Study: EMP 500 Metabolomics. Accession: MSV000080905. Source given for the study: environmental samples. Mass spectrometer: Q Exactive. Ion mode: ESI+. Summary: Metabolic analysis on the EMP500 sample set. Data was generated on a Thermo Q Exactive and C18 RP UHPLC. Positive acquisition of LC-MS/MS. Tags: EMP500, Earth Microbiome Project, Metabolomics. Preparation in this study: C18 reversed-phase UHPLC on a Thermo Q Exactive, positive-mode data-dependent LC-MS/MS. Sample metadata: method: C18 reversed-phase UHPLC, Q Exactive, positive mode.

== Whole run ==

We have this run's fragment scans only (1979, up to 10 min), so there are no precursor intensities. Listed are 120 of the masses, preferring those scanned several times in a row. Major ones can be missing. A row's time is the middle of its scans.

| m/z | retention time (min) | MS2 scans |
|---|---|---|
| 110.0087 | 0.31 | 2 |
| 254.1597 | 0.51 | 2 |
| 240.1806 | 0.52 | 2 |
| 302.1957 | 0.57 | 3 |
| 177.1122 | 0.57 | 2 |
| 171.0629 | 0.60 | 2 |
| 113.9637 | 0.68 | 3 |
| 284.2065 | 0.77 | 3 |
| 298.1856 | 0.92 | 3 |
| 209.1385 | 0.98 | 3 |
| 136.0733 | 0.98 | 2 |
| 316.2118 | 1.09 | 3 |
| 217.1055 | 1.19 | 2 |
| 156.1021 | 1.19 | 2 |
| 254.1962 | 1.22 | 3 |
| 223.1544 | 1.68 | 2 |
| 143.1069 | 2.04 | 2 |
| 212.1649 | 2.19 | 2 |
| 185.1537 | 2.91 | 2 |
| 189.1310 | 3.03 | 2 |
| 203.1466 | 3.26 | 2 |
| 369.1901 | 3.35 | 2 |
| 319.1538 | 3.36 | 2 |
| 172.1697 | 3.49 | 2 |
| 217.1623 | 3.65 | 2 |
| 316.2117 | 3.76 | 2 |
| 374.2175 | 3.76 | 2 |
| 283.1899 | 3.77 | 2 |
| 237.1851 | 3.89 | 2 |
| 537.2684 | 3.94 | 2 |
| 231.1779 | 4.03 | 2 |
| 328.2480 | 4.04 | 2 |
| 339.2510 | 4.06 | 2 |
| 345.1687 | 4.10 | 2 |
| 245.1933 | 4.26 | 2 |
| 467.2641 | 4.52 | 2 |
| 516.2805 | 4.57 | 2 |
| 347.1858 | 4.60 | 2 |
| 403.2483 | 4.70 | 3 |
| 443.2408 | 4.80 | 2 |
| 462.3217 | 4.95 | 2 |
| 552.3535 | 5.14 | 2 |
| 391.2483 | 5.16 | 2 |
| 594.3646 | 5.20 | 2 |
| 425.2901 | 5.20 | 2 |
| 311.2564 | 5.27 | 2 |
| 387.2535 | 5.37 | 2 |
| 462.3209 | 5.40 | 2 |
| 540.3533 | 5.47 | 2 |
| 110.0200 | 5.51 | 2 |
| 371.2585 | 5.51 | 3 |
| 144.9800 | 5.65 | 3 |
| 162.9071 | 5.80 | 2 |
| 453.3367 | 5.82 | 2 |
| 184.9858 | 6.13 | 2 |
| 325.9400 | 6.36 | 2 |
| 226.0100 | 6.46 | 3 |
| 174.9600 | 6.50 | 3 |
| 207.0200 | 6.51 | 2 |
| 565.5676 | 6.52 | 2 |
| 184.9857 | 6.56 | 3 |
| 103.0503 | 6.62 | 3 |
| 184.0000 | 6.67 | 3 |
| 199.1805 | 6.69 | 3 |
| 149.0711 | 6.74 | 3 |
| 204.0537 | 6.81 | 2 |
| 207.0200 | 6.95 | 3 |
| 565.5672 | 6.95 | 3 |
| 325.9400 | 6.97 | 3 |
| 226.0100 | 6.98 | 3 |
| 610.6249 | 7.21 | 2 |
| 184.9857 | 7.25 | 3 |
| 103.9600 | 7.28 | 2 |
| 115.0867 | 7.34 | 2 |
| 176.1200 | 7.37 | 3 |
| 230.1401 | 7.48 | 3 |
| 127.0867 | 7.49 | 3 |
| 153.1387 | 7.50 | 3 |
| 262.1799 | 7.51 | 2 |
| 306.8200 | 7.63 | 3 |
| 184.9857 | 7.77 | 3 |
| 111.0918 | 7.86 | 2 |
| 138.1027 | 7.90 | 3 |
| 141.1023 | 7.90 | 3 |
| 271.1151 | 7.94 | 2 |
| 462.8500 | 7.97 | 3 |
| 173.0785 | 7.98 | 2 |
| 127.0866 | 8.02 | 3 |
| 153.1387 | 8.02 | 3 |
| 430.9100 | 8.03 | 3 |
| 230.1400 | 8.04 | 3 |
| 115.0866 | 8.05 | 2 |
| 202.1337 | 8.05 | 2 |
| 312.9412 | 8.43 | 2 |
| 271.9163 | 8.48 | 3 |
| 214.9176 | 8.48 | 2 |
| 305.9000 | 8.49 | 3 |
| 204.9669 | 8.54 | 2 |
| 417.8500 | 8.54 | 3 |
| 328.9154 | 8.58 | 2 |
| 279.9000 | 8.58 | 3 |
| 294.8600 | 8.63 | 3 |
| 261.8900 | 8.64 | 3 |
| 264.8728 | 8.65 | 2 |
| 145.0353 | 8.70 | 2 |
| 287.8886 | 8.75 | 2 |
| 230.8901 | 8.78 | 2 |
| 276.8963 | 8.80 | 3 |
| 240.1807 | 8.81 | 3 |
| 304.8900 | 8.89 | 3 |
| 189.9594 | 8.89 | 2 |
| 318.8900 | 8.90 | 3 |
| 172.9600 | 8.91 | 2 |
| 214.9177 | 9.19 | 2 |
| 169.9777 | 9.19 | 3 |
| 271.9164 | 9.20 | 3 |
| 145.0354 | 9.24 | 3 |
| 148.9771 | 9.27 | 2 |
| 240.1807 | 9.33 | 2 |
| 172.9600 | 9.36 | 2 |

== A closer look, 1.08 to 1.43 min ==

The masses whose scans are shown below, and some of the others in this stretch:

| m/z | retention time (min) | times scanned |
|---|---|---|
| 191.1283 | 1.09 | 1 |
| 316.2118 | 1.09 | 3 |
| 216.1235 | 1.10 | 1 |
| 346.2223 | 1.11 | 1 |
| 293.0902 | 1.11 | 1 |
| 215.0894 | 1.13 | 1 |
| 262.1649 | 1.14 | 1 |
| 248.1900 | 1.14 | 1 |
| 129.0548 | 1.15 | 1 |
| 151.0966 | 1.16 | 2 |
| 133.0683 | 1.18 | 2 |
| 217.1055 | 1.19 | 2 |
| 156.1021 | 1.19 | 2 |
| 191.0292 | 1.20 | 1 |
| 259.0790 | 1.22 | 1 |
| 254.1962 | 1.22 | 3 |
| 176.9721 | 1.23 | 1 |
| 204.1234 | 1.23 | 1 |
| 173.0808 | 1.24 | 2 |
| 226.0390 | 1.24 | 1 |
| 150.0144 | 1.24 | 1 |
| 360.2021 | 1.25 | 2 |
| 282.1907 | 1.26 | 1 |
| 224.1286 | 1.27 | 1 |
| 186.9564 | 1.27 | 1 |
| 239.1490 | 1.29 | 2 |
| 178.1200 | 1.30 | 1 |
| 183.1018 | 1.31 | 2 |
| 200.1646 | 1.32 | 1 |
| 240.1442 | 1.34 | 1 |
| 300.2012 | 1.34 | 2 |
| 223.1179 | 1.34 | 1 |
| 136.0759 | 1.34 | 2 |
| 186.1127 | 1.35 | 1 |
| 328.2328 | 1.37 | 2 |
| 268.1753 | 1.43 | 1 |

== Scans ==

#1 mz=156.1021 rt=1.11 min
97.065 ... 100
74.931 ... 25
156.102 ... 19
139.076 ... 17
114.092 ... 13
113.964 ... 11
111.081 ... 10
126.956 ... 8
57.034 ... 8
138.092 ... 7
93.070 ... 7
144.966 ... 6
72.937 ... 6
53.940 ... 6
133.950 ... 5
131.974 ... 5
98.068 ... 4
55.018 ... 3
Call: The ion is C8H14NO2+.
Peaks:
  57.034 C3H5O+ loss of C5H9NO
  93.070 C7H9+ loss of CH5NO2
  97.065 C6H9O+ loss of C2H5NO
  111.081 C7H11O+ loss of CH3NO
  114.092 C6H12NO+ loss of C2H2O
  138.092 C8H12NO+ loss of H2O
  139.076 C8H11O2+ loss of NH3
  156.102 C8H14NO2+ (precursor)

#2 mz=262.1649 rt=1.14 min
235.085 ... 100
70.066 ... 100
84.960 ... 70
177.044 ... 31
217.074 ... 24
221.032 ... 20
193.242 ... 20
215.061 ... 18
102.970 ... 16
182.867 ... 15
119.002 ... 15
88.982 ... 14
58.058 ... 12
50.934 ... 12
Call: The ion is C12H24NO5+. A better scan would help confirm this.

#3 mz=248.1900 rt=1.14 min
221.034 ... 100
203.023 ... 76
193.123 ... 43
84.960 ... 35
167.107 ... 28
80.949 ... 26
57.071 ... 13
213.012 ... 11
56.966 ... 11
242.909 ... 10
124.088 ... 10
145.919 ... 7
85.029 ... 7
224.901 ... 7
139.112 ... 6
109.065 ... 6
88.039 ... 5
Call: Low-mass fragments fit 57.071 C4H9+.

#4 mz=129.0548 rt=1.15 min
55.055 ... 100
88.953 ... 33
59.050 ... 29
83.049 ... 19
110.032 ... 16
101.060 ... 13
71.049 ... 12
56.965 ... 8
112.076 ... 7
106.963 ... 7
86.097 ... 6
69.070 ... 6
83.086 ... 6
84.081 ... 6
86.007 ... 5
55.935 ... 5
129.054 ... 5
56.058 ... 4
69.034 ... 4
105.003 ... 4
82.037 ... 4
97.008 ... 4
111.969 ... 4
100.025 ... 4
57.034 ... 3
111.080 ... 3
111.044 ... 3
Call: The ion is C6H9O3+. A better scan would help confirm this.
Peaks:
  55.055 C4H7+ loss of C2H2O3
  59.050 C3H7O+ loss of C3H2O2
  69.034 C4H5O+ loss of C2H4O2
  71.049 C4H7O+ loss of C2H2O2
  83.049 C5H7O+ loss of CH2O2
  101.060 C5H9O2+ loss of CO
  129.054 C6H9O3+ (precursor)
Candidates for C6H8O3 [M+H]+, with the chance of each:
  4-methoxy-2-methyl-2H-furan-5-one, COC1=CC(C)OC1=O (7%)
  COC1=C(C)OCC1=O (in silico) (5%)
  something else (88%)

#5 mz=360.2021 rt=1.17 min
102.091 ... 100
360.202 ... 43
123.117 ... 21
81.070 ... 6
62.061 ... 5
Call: Ion C17H30NO7+, likely [M+H]+ of C17H29NO7; structure open.
Peaks:
  62.061 C2H8NO+
  81.070 C6H9+
  102.091 C5H12NO+
  123.117 C9H15+
  360.202 C17H30NO7+ (precursor)
Candidates for C17H29NO7 [M+H]+, with the chance of each:
  CC1(C)CC(OC(=O)CC(CC(=O)O)C(=O)O)CC(C)(C)N1CCO (in silico) (13%)
  something else (87%)

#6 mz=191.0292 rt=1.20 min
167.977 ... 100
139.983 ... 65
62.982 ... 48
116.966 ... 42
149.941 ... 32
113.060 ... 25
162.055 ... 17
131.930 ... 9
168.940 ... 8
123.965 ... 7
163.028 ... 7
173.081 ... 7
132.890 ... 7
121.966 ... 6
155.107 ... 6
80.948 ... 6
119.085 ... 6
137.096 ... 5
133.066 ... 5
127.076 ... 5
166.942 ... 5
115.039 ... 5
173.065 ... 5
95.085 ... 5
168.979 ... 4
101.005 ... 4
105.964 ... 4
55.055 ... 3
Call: Likely inorganic or metal-containing ion.

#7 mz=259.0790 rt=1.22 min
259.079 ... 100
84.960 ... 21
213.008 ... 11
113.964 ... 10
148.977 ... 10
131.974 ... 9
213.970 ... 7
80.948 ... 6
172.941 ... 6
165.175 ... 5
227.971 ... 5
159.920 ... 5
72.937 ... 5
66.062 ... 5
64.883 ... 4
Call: Ion formula probably C9H16NaO7+. This ion alone may not settle the call.

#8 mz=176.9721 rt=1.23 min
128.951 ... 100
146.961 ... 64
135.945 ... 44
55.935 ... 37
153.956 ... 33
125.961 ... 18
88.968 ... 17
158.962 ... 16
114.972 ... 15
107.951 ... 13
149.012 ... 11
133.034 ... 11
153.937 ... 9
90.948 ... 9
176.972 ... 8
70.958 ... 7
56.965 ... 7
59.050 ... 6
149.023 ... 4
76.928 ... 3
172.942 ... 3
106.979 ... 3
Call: Likely inorganic or metal-containing ion.

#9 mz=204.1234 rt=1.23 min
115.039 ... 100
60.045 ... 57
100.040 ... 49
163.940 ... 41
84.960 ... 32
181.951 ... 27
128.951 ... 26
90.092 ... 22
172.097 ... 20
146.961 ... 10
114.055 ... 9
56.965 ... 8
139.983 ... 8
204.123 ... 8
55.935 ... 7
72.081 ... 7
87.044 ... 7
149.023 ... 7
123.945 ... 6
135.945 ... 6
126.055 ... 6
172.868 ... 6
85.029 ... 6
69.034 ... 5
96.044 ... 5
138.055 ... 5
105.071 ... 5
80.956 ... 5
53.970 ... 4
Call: The ion is C9H18NO4+.
Peaks:
  60.045 C2H6NO+
  69.034 C4H5O+
  72.081 C4H10N+
  85.029 C4H5O2+
  87.044 C4H7O2+
  90.092 C4H12NO+
  96.044 C5H6NO+
  100.040 C4H6NO2+
  105.071 C8H9+
  114.055 C5H8NO2+ loss of C4H10O2
  115.039 C5H7O3+ loss of C4H11NO
  126.055 C6H8NO2+
  138.055 C7H8NO2+
  172.097 C8H14NO3+ loss of CH4O
  204.123 C9H18NO4+ (precursor)

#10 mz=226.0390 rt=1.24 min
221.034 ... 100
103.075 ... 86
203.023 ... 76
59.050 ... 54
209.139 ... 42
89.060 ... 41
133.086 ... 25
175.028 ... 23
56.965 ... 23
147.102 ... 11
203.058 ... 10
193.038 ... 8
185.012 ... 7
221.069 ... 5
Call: Likely metal adduct ion. A better scan would help confirm this.

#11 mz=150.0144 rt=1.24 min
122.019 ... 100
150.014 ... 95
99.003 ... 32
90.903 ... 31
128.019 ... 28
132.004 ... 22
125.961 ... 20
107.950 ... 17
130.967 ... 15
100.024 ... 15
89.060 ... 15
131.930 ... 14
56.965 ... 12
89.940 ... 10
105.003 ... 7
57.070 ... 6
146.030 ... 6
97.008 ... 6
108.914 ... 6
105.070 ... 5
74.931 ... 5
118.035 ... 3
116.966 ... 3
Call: Mass differences fit H2O to 132.004, CO to 122.019.

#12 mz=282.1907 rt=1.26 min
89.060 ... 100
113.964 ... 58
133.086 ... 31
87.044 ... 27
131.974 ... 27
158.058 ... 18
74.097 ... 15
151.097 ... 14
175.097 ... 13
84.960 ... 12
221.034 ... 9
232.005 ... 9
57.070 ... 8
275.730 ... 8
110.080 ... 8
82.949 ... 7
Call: Ion formula probably C12H28NO6+.
Peaks:
  57.070 C4H9+
  74.097 C4H12N+
  87.044 C4H7O2+
  89.060 C4H9O2+
  133.086 C6H13O3+
  151.097 C6H15O4+

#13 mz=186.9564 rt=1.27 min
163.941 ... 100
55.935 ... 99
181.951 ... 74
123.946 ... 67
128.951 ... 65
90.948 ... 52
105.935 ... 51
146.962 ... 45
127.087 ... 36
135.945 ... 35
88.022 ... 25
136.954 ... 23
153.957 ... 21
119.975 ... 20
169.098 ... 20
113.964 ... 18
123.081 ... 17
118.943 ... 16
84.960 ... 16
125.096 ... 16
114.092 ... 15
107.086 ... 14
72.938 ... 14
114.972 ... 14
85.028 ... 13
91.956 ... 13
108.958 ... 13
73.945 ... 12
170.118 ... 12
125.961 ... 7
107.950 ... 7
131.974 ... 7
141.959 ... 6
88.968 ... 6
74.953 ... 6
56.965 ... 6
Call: Likely inorganic or metal-containing ion.

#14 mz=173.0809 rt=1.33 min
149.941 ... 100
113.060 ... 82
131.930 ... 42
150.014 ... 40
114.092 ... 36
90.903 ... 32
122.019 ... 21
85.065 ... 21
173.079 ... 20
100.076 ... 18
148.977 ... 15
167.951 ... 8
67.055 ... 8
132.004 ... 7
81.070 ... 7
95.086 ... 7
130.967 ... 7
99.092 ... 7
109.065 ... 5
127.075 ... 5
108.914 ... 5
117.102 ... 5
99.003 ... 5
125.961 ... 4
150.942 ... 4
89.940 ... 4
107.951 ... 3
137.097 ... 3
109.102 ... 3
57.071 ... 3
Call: Ion C8H13O4+, likely [M+H]+ of C8H12O4; structure open. Some main peaks are unassigned, so the spectrum may be mixed.

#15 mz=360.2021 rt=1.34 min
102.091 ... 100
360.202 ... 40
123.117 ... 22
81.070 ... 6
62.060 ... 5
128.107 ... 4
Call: Ion C17H30NO7+, likely [M+H]+ of C17H29NO7; structure open.
Peaks:
  62.060 C2H8NO+
  81.070 C6H9+
  102.091 C5H12NO+
  123.117 C9H15+
  360.202 C17H30NO7+ (precursor)
Candidates for C17H29NO7 [M+H]+, with the chance of each:
  CC1(C)CC(OC(=O)CC(CC(=O)O)C(=O)O)CC(C)(C)N1CCO (in silico) (13%)
  something else (87%)

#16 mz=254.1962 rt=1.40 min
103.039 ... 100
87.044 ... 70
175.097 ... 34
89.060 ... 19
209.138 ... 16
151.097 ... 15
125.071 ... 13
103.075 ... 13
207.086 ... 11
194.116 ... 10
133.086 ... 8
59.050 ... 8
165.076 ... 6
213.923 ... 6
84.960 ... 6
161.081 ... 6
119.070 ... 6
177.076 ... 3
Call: Ion formula probably C11H28NO5+.
Peaks:
  59.050 C3H7O+
  87.044 C4H7O2+
  89.060 C4H9O2+
  103.039 C4H7O3+
  103.075 C5H11O2+
  119.070 C5H11O3+
  133.086 C6H13O3+
  151.097 C6H15O4+
  209.138 C9H21O5+ loss of C2H7N

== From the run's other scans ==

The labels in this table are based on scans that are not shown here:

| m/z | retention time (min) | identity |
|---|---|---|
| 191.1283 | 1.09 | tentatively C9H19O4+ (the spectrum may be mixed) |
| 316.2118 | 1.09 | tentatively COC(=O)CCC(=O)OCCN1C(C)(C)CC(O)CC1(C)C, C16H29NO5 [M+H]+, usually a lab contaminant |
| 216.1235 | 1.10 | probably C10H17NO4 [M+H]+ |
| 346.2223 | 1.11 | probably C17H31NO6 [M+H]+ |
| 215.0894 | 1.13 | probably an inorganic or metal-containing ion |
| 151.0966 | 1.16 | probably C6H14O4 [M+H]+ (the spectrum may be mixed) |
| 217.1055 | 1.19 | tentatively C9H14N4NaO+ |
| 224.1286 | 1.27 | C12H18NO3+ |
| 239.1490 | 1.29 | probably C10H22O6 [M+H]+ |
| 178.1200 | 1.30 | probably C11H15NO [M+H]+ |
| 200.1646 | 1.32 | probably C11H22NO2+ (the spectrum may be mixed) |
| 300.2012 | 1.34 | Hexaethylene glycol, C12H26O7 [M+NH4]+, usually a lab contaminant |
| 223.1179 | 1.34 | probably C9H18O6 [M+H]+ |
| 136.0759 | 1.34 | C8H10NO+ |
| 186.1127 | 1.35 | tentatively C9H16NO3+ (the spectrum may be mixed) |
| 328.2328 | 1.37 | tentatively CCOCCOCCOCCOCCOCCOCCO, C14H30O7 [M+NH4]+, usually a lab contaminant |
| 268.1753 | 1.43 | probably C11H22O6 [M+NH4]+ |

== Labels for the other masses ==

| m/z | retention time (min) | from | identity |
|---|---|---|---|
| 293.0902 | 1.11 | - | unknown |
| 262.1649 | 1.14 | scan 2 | probably C12H24NO5+ |
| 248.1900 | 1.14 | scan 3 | unknown |
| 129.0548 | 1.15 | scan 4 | probably C6H9O3+ |
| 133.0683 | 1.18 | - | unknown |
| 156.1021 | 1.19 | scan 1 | C8H14NO2+ |
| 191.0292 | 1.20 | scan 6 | probably an inorganic or metal-containing ion |
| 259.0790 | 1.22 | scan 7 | tentatively C9H16NaO7+ |
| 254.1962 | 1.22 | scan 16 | tentatively C11H28NO5+ |
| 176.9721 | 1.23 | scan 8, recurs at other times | probably an inorganic or metal-containing ion (perhaps background, or a peak's tail) |
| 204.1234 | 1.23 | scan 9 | C9H18NO4+ |
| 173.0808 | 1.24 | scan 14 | probably C8H12O4 [M+H]+ (the spectrum may be mixed) |
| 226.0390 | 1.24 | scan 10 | probably a metal adduct ion |
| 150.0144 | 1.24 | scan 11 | unknown |
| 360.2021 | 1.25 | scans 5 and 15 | probably C17H29NO7 [M+H]+ |
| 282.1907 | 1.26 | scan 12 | tentatively C12H28NO6+ |
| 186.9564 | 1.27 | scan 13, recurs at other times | probably an inorganic or metal-containing ion (perhaps background, or a peak's tail) |
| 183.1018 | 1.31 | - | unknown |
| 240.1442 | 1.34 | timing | probably [M+NH4]+ of the molecule that gives 223.1179 (C9H18O6) |

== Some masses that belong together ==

- At 1.34 min, 2 masses probably come from one molecule, C9H18O6: 223.1179 [M+H]+ and 240.1442 [M+NH4]+.